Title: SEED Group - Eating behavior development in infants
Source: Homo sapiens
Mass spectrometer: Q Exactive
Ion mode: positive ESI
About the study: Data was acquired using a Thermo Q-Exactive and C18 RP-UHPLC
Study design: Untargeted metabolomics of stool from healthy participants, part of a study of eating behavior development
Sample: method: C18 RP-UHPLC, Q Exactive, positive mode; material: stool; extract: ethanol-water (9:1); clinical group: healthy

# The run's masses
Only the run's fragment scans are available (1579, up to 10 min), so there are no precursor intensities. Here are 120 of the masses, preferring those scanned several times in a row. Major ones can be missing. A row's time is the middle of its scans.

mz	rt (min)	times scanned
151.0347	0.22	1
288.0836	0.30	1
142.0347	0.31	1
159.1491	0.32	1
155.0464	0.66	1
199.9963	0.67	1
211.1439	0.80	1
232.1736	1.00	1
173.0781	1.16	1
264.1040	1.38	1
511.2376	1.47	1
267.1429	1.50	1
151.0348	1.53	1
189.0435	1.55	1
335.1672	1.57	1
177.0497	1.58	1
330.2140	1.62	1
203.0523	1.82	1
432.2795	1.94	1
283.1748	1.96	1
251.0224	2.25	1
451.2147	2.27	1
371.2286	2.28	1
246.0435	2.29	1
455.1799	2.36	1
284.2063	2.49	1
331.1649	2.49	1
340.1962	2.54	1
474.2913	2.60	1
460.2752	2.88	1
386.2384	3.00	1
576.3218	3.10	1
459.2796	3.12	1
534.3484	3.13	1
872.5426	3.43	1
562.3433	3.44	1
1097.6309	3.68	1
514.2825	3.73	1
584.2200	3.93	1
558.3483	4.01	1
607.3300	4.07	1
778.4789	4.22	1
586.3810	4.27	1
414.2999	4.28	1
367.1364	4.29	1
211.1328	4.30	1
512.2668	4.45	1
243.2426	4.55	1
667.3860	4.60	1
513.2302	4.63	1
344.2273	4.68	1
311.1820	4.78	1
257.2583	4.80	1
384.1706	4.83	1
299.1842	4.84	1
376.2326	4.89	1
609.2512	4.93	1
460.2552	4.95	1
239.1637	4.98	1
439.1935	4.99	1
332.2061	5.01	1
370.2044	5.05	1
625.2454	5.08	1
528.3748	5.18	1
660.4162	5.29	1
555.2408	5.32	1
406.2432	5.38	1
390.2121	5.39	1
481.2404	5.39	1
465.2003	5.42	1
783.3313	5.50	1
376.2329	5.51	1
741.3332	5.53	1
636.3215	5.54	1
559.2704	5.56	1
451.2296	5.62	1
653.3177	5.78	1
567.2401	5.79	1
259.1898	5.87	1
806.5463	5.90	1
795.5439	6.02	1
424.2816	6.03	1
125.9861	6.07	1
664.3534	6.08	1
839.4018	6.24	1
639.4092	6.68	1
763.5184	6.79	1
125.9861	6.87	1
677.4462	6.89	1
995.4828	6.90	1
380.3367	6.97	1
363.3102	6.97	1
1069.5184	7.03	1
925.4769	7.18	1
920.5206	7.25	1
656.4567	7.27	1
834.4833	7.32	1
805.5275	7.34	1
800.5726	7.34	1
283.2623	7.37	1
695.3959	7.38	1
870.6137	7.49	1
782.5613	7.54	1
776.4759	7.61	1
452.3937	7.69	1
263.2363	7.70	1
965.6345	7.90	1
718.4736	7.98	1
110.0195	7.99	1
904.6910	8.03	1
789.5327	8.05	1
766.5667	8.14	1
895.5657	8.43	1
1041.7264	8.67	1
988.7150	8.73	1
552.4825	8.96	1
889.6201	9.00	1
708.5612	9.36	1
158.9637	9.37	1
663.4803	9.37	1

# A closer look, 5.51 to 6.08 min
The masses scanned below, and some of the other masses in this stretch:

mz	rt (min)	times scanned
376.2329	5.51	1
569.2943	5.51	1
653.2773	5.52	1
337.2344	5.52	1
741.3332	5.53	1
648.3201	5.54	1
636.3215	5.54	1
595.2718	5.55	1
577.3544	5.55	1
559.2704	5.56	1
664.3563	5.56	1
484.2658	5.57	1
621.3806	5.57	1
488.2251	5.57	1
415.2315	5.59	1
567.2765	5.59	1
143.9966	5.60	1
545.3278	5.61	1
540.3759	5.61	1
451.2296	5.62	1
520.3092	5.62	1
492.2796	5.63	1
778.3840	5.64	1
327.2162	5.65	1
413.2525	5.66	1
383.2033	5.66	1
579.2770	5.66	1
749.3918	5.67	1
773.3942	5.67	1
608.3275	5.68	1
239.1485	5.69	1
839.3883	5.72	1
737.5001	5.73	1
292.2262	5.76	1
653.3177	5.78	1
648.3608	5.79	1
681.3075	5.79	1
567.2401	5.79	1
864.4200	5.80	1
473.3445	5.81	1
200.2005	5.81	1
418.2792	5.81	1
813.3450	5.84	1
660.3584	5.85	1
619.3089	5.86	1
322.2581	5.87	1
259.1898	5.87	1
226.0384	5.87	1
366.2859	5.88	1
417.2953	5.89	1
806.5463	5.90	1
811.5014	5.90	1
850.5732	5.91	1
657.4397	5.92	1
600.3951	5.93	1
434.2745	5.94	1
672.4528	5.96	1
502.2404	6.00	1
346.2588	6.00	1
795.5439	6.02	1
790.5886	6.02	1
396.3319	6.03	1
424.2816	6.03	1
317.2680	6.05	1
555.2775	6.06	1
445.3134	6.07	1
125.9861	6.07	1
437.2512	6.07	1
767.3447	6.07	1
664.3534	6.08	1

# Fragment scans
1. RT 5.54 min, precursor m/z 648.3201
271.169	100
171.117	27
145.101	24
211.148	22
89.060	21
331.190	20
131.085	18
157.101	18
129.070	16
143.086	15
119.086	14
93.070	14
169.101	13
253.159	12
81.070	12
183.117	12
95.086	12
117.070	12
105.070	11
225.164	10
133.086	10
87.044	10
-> Tentative composition C30H50NO14+.
Peaks: 81.070: C6H9+; 87.044: C4H7O2+; 89.060: C4H9O2+; 93.070: C7H9+; 95.086: C7H11+; 105.070: C8H9+; 117.070: C9H9+; 119.086: C9H11+; 129.070: C10H9+; 131.085: C10H11+; 143.086: C11H11+; 145.101: C11H13+; 157.101: C12H13+; 169.101: C13H13+; 171.117: C13H15+; 183.117: C14H15+; 211.148: C16H19+; 225.164: C17H21+; 253.159: C18H21O+; 271.169: C18H23O2+; 331.190: C20H27O4+

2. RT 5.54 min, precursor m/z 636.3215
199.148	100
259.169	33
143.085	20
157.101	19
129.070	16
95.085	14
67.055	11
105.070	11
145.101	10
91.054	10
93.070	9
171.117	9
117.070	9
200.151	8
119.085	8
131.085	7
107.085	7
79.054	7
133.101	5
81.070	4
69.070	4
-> Formula candidates: C29H50NO14+ 0.77. If right, neutral C29H46O14, [M+NH4]+. Assuming C29H50NO14+: peaks explained: 259.169 C17H23O2+, 199.148 C15H19+, 171.117 C13H15+, 157.101 C12H13+, 145.101 C11H13+, 143.085 C11H11+, 131.085 C10H11+, 129.070 C10H9+, 119.085 C9H11+, 117.070 C9H9+, 107.085 C8H11+, 105.070 C8H9+, 95.085 C7H11+, 93.070 C7H9+, 91.054 C7H7+, 79.054 C6H7+, 67.055 C5H7+. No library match.

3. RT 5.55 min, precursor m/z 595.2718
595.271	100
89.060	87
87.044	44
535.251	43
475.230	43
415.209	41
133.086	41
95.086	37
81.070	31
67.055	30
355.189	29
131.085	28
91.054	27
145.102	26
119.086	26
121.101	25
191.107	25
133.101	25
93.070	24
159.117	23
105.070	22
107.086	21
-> Tentative composition C28H44NaO12+. This ion alone may not settle the call.
Peaks: 67.055: C5H7+; 81.070: C6H9+; 87.044: C4H7O2+; 89.060: C4H9O2+; 91.054: C7H7+; 93.070: C7H9+; 95.086: C7H11+; 105.070: C8H9+; 107.086: C8H11+; 119.086: C9H11+; 131.085: C10H11+; 145.102: C11H13+; 159.117: C12H15+; 191.107: C12H15O2+; 355.189: C20H28NaO4+; 415.209: C22H32NaO6+; 475.230: C24H36NaO8+; 535.251: C26H40NaO10+ (C2H4O2 lost); 595.271: precursor

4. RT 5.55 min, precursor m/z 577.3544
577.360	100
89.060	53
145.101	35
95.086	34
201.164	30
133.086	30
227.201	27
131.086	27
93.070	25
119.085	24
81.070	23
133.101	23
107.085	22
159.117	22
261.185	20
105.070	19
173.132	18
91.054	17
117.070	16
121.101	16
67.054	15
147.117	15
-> Low-mass fragments fit 173.132 C13H17+, 159.117 C12H15+, 147.117 C11H15+, 145.101 C11H13+, 131.086 C10H11+, 119.085 C9H11+, 117.070 C9H9+, 107.085 C8H11+, 105.070 C8H9+, 95.086 C7H11+, 93.070 C7H9+, 91.054 C7H7+, 89.060 C4H9O2+, 81.070 C6H9+, 67.054 C5H7+. Formula: undetermined. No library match.

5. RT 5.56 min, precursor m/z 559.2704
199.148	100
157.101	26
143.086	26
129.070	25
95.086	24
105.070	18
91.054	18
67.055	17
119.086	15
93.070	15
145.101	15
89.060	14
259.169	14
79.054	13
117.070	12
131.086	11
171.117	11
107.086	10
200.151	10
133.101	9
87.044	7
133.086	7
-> Low-mass fragments fit 171.117 C13H15+, 157.101 C12H13+, 145.101 C11H13+, 143.086 C11H11+, 131.086 C10H11+, 129.070 C10H9+, 119.086 C9H11+, 117.070 C9H9+, 107.086 C8H11+, 105.070 C8H9+, 95.086 C7H11+, 93.070 C7H9+, 91.054 C7H7+, 89.060 C4H9O2+, 87.044 C4H7O2+, 79.054 C6H7+, 67.055 C5H7+. Formula candidates: C22H43N2O14+ 0.39. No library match.

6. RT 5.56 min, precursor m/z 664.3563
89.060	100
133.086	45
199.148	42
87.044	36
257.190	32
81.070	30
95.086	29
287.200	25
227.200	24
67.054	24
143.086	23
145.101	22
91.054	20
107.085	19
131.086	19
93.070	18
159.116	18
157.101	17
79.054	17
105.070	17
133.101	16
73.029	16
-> C28H58NO14S+; most likely C28H54O14S as [M+NH4]+. No structure assigned. This scan alone may not settle the call.
Peaks: 67.054: C5H7+; 73.029: C3H5O2+; 79.054: C6H7+; 81.070: C6H9+; 87.044: C4H7O2+; 89.060: C4H9O2+; 91.054: C7H7+; 93.070: C7H9+; 95.086: C7H11+; 105.070: C8H9+; 107.085: C8H11+; 131.086: C10H11+; 143.086: C11H11+; 145.101: C11H13+; 157.101: C12H13+; 159.116: C12H15+; 199.148: C15H19+; 227.200: C14H27O2+; 257.190: C18H25O+; 287.200: C19H27O2+

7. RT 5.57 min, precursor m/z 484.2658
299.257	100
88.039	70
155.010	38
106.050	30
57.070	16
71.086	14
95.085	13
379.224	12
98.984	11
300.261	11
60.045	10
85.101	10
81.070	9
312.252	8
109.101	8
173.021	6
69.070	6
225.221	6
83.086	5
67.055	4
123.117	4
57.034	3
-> A weak lead: LPS 15:0, C21H42NO9P, [M+H]+.
Peaks: 57.070: C4H9+; 60.045: C2H6NO+; 67.055: C5H7+; 69.070: C5H9+; 71.086: C5H11+; 81.070: C6H9+; 83.086: C6H11+; 85.101: C6H13+; 88.039: C3H6NO2+; 95.085: C7H11+; 98.984: H4O4P+; 106.050: C3H8NO3+; 109.101: C8H13+; 155.010: C3H8O5P+; 173.021: C3H10O6P+; 225.221: C15H29O+; 299.257: C18H35O3+; 312.252: C18H34NO3+; 379.224: C18H36O6P+

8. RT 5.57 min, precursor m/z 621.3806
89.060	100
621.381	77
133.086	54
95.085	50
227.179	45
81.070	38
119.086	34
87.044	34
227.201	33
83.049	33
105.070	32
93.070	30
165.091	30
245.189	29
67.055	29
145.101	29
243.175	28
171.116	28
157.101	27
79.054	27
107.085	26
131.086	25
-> Tentatively CCCCCCCCC(=O)OCCOCCOCCOCCOCCOCCOCCOCCOCCOCCO (C29H58O12, [M+Na]+). This ion alone may not settle the call.
Peaks: 67.055: C5H7+; 79.054: C6H7+; 81.070: C6H9+; 83.049: C5H7O+; 87.044: C4H7O2+; 89.060: C4H9O2+; 93.070: C7H9+; 95.085: C7H11+; 105.070: C8H9+; 107.085: C8H11+; 119.086: C9H11+; 131.086: C10H11+; 145.101: C11H13+; 157.101: C12H13+; 165.091: C10H13O2+; 171.116: C13H15+; 227.179: C17H23+; 227.201: C14H27O2+; 245.189: C17H25O+; 621.381: precursor

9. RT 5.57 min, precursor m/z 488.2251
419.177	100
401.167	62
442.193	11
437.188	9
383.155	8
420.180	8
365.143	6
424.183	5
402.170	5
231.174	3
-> Formula candidates: C19H39NO11P+ 0.12. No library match.

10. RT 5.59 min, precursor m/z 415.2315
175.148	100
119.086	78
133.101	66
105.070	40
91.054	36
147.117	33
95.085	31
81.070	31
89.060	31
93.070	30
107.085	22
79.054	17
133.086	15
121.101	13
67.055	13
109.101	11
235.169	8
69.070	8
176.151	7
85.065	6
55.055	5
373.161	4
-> C21H35O8+; most likely C21H34O8 as [M+H]+. No structure assigned.
Peaks: 55.055: C4H7+; 67.055: C5H7+; 69.070: C5H9+; 79.054: C6H7+; 81.070: C6H9+; 85.065: C5H9O+; 89.060: C4H9O2+; 91.054: C7H7+; 93.070: C7H9+; 95.085: C7H11+; 105.070: C8H9+; 107.085: C8H11+; 109.101: C8H13+; 119.086: C9H11+; 147.117: C11H15+; 175.148: C13H19+; 235.169: C15H23O2+
Ranked candidates for C21H34O8 [M+H]+: CC(=O)OC(C)C=CC1=C(C)CC(OC2OC(CO)C(O)C(O)C2O)CC1(C)C (in silico): 0.11; none of these: 0.89

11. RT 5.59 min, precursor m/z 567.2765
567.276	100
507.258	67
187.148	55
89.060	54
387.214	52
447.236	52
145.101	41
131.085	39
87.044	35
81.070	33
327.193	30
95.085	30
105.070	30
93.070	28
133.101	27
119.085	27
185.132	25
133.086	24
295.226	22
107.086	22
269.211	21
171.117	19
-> C27H44NaO11+; most likely C27H44O11 as [M+Na]+. No structure assigned. This ion alone may not settle the call.
Peaks: 81.070: C6H9+; 87.044: C4H7O2+; 89.060: C4H9O2+; 93.070: C7H9+; 95.085: C7H11+; 105.070: C8H9+; 107.086: C8H11+; 119.085: C9H11+; 131.085: C10H11+; 145.101: C11H13+; 171.117: C13H15+; 185.132: C14H17+; 187.148: C14H19+; 269.211: C16H29O3+; 295.226: C18H31O3+; 327.193: C19H28NaO3+; 387.214: C21H32NaO5+; 567.276: precursor

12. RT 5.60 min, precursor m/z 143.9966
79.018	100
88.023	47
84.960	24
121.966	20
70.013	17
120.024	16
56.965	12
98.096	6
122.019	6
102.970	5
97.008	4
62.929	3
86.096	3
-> Low-mass fragments fit 79.018 C5H3O+. Formula: undetermined. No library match.

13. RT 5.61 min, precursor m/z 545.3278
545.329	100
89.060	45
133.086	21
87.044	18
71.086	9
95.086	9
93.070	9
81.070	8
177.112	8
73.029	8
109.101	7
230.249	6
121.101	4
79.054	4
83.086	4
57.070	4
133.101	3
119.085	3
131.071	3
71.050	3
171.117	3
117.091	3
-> Tentative composition C26H50NaO10+. This ion alone may not settle the call.
Peaks: 57.070: C4H9+; 71.050: C4H7O+; 71.086: C5H11+; 73.029: C3H5O2+; 79.054: C6H7+; 81.070: C6H9+; 83.086: C6H11+; 87.044: C4H7O2+; 89.060: C4H9O2+; 93.070: C7H9+; 95.086: C7H11+; 109.101: C8H13+; 117.091: C6H13O2+; 119.085: C9H11+; 131.071: C6H11O3+; 171.117: C13H15+; 177.112: C8H17O4+; 545.329: precursor

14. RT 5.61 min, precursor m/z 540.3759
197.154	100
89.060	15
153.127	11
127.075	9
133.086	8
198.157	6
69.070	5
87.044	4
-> Tentative composition C26H54NO10+. This scan alone may not settle the call.
Peaks: 69.070: C5H9+; 87.044: C4H7O2+; 89.060: C4H9O2+; 127.075: C7H11O2+; 153.127: C10H17O+; 197.154: C12H21O2+

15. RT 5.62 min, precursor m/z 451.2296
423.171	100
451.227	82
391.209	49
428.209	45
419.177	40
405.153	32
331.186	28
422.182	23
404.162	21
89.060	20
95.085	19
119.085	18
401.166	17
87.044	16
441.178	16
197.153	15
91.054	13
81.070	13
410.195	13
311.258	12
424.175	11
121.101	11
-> Mass differences fit C2H4O2 to 391.209. Low-mass fragments fit 119.085 C9H11+, 95.085 C7H11+, 91.054 C7H7+, 89.060 C4H9O2+, 87.044 C4H7O2+, 81.070 C6H9+. Formula: undetermined. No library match.

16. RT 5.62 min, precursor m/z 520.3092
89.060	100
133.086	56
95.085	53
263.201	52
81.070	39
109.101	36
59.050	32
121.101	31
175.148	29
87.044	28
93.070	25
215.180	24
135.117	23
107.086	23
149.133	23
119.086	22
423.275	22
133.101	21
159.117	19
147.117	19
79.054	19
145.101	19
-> C25H46NO10+; most likely C25H42O10 as [M+NH4]+. No structure assigned.
Peaks: 59.050: C3H7O+; 79.054: C6H7+; 81.070: C6H9+; 87.044: C4H7O2+; 89.060: C4H9O2+; 93.070: C7H9+; 95.085: C7H11+; 107.086: C8H11+; 109.101: C8H13+; 119.086: C9H11+; 135.117: C10H15+; 145.101: C11H13+; 147.117: C11H15+; 149.133: C11H17+; 159.117: C12H15+; 175.148: C13H19+; 215.180: C16H23+; 263.201: C17H27O2+; 423.275: C24H39O6+

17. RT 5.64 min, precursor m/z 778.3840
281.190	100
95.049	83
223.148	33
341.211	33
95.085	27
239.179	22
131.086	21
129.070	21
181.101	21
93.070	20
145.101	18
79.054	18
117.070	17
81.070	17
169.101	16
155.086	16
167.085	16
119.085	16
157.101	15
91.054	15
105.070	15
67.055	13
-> Tentative composition C36H60NO17+.
Peaks: 67.055: C5H7+; 79.054: C6H7+; 81.070: C6H9+; 91.054: C7H7+; 93.070: C7H9+; 95.049: C6H7O+; 95.085: C7H11+; 105.070: C8H9+; 117.070: C9H9+; 119.085: C9H11+; 129.070: C10H9+; 131.086: C10H11+; 145.101: C11H13+; 155.086: C12H11+; 157.101: C12H13+; 167.085: C13H11+; 169.101: C13H13+; 181.101: C14H13+; 223.148: C17H19+; 239.179: C18H23+; 281.190: C20H25O+; 341.211: C22H29O3+

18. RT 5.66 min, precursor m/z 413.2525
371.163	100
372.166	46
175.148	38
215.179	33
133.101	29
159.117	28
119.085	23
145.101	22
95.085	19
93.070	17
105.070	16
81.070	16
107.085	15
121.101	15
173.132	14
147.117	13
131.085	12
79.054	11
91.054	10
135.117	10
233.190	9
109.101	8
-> C22H37O7+; most likely C22H36O7 as [M+H]+. No structure assigned. This scan alone may not settle the call.
Peaks: 79.054: C6H7+; 81.070: C6H9+; 91.054: C7H7+; 93.070: C7H9+; 95.085: C7H11+; 105.070: C8H9+; 107.085: C8H11+; 109.101: C8H13+; 119.085: C9H11+; 131.085: C10H11+; 135.117: C10H15+; 145.101: C11H13+; 147.117: C11H15+; 159.117: C12H15+; 173.132: C13H17+; 175.148: C13H19+; 215.179: C16H23+; 233.190: C16H25O+

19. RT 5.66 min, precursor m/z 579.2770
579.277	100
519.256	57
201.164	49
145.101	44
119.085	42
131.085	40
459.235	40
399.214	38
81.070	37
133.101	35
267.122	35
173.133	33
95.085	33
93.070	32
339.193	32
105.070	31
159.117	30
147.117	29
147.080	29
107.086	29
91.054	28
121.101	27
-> Tentative composition C28H44NaO11+.
Peaks: 81.070: C6H9+; 91.054: C7H7+; 93.070: C7H9+; 95.085: C7H11+; 105.070: C8H9+; 107.086: C8H11+; 119.085: C9H11+; 131.085: C10H11+; 145.101: C11H13+; 147.080: C10H11O+; 147.117: C11H15+; 159.117: C12H15+; 173.133: C13H17+; 201.164: C15H21+; 267.122: C14H19O5+; 339.193: C20H28NaO3+; 399.214: C22H32NaO5+; 459.235: C24H36NaO7+; 519.256: C26H40NaO9+ (C2H4O2 lost); 579.277: precursor

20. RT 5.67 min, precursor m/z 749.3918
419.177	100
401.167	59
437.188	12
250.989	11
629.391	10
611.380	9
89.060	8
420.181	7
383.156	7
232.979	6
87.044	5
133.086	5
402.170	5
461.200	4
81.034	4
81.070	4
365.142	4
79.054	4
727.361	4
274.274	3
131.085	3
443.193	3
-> Low-mass fragments fit 89.060 C4H9O2+, 87.044 C4H7O2+. Formula: undetermined. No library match.

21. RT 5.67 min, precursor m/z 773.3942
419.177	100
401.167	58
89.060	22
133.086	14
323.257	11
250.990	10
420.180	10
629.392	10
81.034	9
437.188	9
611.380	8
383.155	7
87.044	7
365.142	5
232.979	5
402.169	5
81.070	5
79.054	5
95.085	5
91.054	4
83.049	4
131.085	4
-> Low-mass fragments fit 89.060 C4H9O2+, 87.044 C4H7O2+, 81.034 C5H5O+. Formula: undetermined. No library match.

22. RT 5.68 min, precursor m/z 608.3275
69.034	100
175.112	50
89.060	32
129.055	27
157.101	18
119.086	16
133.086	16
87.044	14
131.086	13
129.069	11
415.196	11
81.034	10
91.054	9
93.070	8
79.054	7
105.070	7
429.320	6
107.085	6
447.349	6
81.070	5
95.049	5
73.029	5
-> C28H50NO13+; most likely C28H46O13 as [M+NH4]+. No structure assigned.
Peaks: 69.034: C4H5O+; 73.029: C3H5O2+; 79.054: C6H7+; 81.034: C5H5O+; 81.070: C6H9+; 87.044: C4H7O2+; 89.060: C4H9O2+; 91.054: C7H7+; 93.070: C7H9+; 95.049: C6H7O+; 105.070: C8H9+; 107.085: C8H11+; 119.086: C9H11+; 129.055: C6H9O3+; 129.069: C10H9+; 131.086: C10H11+; 157.101: C12H13+; 175.112: C12H15O+; 415.196: C20H31O9+; 429.320: C24H45O6+

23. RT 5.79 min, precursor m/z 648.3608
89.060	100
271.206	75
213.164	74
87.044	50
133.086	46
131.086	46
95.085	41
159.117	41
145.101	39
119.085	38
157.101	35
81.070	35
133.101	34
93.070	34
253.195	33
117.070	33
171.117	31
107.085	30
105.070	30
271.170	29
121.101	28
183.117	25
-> Low-mass fragments fit 171.117 C13H15+, 159.117 C12H15+, 157.101 C12H13+, 145.101 C11H13+, 131.086 C10H11+, 119.085 C9H11+, 117.070 C9H9+, 107.085 C8H11+, 105.070 C8H9+, 95.085 C7H11+, 93.070 C7H9+, 89.060 C4H9O2+, 87.044 C4H7O2+, 81.070 C6H9+. Formula candidates: C31H54NO13+ 0.15. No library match.

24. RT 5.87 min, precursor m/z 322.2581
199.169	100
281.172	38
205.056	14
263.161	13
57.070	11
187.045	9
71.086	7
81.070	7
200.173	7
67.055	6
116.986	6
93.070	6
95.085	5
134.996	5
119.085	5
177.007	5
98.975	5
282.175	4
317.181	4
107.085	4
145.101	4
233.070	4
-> Low-mass fragments fit 95.085 C7H11+, 93.070 C7H9+, 81.070 C6H9+, 71.086 C5H11+, 67.055 C5H7+, 57.070 C4H9+. Formula: undetermined. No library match.

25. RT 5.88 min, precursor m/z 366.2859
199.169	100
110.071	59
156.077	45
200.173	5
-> Formula candidates: C19H36N5O2+ 0.66. If right, neutral C19H35N5O2, [M+H]+. Assuming C19H36N5O2+: fragment formulas: 199.169 C12H23O2+, 156.077 C6H10N3O2+, 110.071 C5H8N3+. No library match.

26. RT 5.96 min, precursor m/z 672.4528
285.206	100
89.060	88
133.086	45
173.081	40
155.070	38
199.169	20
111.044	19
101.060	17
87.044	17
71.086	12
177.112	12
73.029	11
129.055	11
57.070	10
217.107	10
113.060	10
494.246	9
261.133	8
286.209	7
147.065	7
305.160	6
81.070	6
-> Tentative composition C32H66NO13+.
Peaks: 57.070: C4H9+; 71.086: C5H11+; 73.029: C3H5O2+; 81.070: C6H9+; 87.044: C4H7O2+; 89.060: C4H9O2+; 101.060: C5H9O2+; 111.044: C6H7O2+; 113.060: C6H9O2+; 129.055: C6H9O3+; 147.065: C6H11O4+; 155.070: C8H11O3+; 173.081: C8H13O4+; 177.112: C8H17O4+; 199.169: C12H23O2+; 217.107: C10H17O5+; 261.133: C12H21O6+; 285.206: C16H29O4+; 305.160: C14H25O7+

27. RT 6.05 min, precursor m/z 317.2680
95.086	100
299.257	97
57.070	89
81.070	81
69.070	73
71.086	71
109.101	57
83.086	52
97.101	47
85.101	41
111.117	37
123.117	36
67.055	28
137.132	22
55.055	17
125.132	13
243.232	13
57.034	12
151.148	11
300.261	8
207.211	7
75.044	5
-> A weak lead: MG 15:0, C18H36O4, [M+H]+.
Peaks: 55.055: C4H7+; 57.034: C3H5O+; 57.070: C4H9+; 67.055: C5H7+; 69.070: C5H9+; 71.086: C5H11+; 75.044: C3H7O2+; 81.070: C6H9+; 83.086: C6H11+; 85.101: C6H13+; 95.086: C7H11+; 97.101: C7H13+; 109.101: C8H13+; 111.117: C8H15+; 123.117: C9H15+; 125.132: C9H17+; 137.132: C10H17+; 151.148: C11H19+; 207.211: C15H27+; 243.232: C15H31O2+ (C3H6O2 lost); 299.257: C18H35O3+ (H2O lost)

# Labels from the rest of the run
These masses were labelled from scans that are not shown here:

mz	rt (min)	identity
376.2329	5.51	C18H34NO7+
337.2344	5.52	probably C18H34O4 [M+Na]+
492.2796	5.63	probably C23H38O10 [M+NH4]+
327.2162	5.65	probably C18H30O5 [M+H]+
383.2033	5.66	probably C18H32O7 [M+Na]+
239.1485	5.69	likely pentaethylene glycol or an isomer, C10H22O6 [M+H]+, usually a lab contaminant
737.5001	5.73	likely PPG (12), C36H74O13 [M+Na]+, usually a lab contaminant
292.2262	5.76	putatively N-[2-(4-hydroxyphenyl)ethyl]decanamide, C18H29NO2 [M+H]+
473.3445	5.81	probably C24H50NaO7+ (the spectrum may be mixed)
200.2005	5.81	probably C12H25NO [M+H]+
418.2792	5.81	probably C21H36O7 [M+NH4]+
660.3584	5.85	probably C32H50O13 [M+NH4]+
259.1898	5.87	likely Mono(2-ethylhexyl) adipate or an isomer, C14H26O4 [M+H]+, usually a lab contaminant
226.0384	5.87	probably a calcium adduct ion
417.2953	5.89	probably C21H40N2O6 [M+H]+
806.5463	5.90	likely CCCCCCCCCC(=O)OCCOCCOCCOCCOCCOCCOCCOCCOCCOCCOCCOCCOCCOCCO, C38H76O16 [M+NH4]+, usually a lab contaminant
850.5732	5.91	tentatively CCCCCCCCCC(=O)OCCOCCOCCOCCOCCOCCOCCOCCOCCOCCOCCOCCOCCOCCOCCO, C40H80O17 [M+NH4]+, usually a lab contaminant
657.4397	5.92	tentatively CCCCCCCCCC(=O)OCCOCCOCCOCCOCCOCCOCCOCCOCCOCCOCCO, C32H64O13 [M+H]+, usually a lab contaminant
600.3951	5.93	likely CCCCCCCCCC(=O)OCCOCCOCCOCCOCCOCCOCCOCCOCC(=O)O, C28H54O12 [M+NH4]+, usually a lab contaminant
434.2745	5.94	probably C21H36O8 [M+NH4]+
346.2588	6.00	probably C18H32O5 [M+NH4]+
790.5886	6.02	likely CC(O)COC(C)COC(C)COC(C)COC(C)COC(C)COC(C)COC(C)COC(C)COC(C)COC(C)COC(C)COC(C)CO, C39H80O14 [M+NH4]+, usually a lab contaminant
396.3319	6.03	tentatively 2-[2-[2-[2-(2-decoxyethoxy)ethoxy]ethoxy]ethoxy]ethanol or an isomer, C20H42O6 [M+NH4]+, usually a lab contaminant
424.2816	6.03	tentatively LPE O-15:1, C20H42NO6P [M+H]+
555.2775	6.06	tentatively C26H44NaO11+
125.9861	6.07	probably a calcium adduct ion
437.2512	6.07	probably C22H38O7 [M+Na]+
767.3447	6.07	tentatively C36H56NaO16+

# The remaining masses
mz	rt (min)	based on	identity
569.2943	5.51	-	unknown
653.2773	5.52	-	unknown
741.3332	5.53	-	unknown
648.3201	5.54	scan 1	tentatively C30H50NO14+
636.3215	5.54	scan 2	unknown
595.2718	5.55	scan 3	tentatively C28H44NaO12+
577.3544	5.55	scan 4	unknown
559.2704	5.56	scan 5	unknown
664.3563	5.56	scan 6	probably C28H54O14S [M+NH4]+
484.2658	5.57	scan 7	tentatively LPS 15:0, C21H42NO9P [M+H]+
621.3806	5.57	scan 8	tentatively CCCCCCCCC(=O)OCCOCCOCCOCCOCCOCCOCCOCCOCCOCCO, C29H58O12 [M+Na]+, usually a lab contaminant
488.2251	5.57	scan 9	unknown
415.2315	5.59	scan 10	probably C21H34O8 [M+H]+
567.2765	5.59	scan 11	probably C27H44O11 [M+Na]+
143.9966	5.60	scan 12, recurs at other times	unknown (perhaps background, or a peak's tail)
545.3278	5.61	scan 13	tentatively C26H50NaO10+
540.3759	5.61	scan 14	tentatively C26H54NO10+
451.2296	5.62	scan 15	unknown
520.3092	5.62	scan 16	probably C25H42O10 [M+NH4]+
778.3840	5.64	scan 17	tentatively C36H60NO17+
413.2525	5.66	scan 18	probably C22H36O7 [M+H]+
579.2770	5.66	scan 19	tentatively C28H44NaO11+
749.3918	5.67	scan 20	unknown
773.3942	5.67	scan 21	unknown
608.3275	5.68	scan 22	probably C28H46O13 [M+NH4]+
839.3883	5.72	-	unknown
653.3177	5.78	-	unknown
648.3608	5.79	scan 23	unknown
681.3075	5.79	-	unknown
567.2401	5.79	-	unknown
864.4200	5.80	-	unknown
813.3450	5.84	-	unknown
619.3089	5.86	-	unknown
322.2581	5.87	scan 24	unknown
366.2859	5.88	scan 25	unknown
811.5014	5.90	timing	probably [M+Na]+ of the molecule that gives 806.5463 (C38H76O16), usually a lab contaminant
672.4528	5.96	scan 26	tentatively C32H66NO13+
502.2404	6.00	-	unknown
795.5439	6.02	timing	probably [M+Na]+ of the molecule that gives 790.5886 (C39H80O14), usually a lab contaminant
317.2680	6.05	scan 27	tentatively MG 15:0, C18H36O4 [M+H]+
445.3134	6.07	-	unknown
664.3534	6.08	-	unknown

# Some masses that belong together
- At 5.90 min, 2 masses probably come from one molecule, likely CCCCCCCCCC(=O)OCCOCCOCCOCCOCCOCCOCCOCCOCCOCCOCCOCCOCCOCCO (C38H76O16), usually a lab contaminant: 806.5463 [M+NH4]+ and 811.5014 [M+Na]+.
- At 6.02 min, 2 masses probably come from one molecule, likely CC(O)COC(C)COC(C)COC(C)COC(C)COC(C)COC(C)COC(C)COC(C)COC(C)COC(C)COC(C)COC(C)CO (C39H80O14), usually a lab contaminant: 790.5886 [M+NH4]+ and 795.5439 [M+Na]+.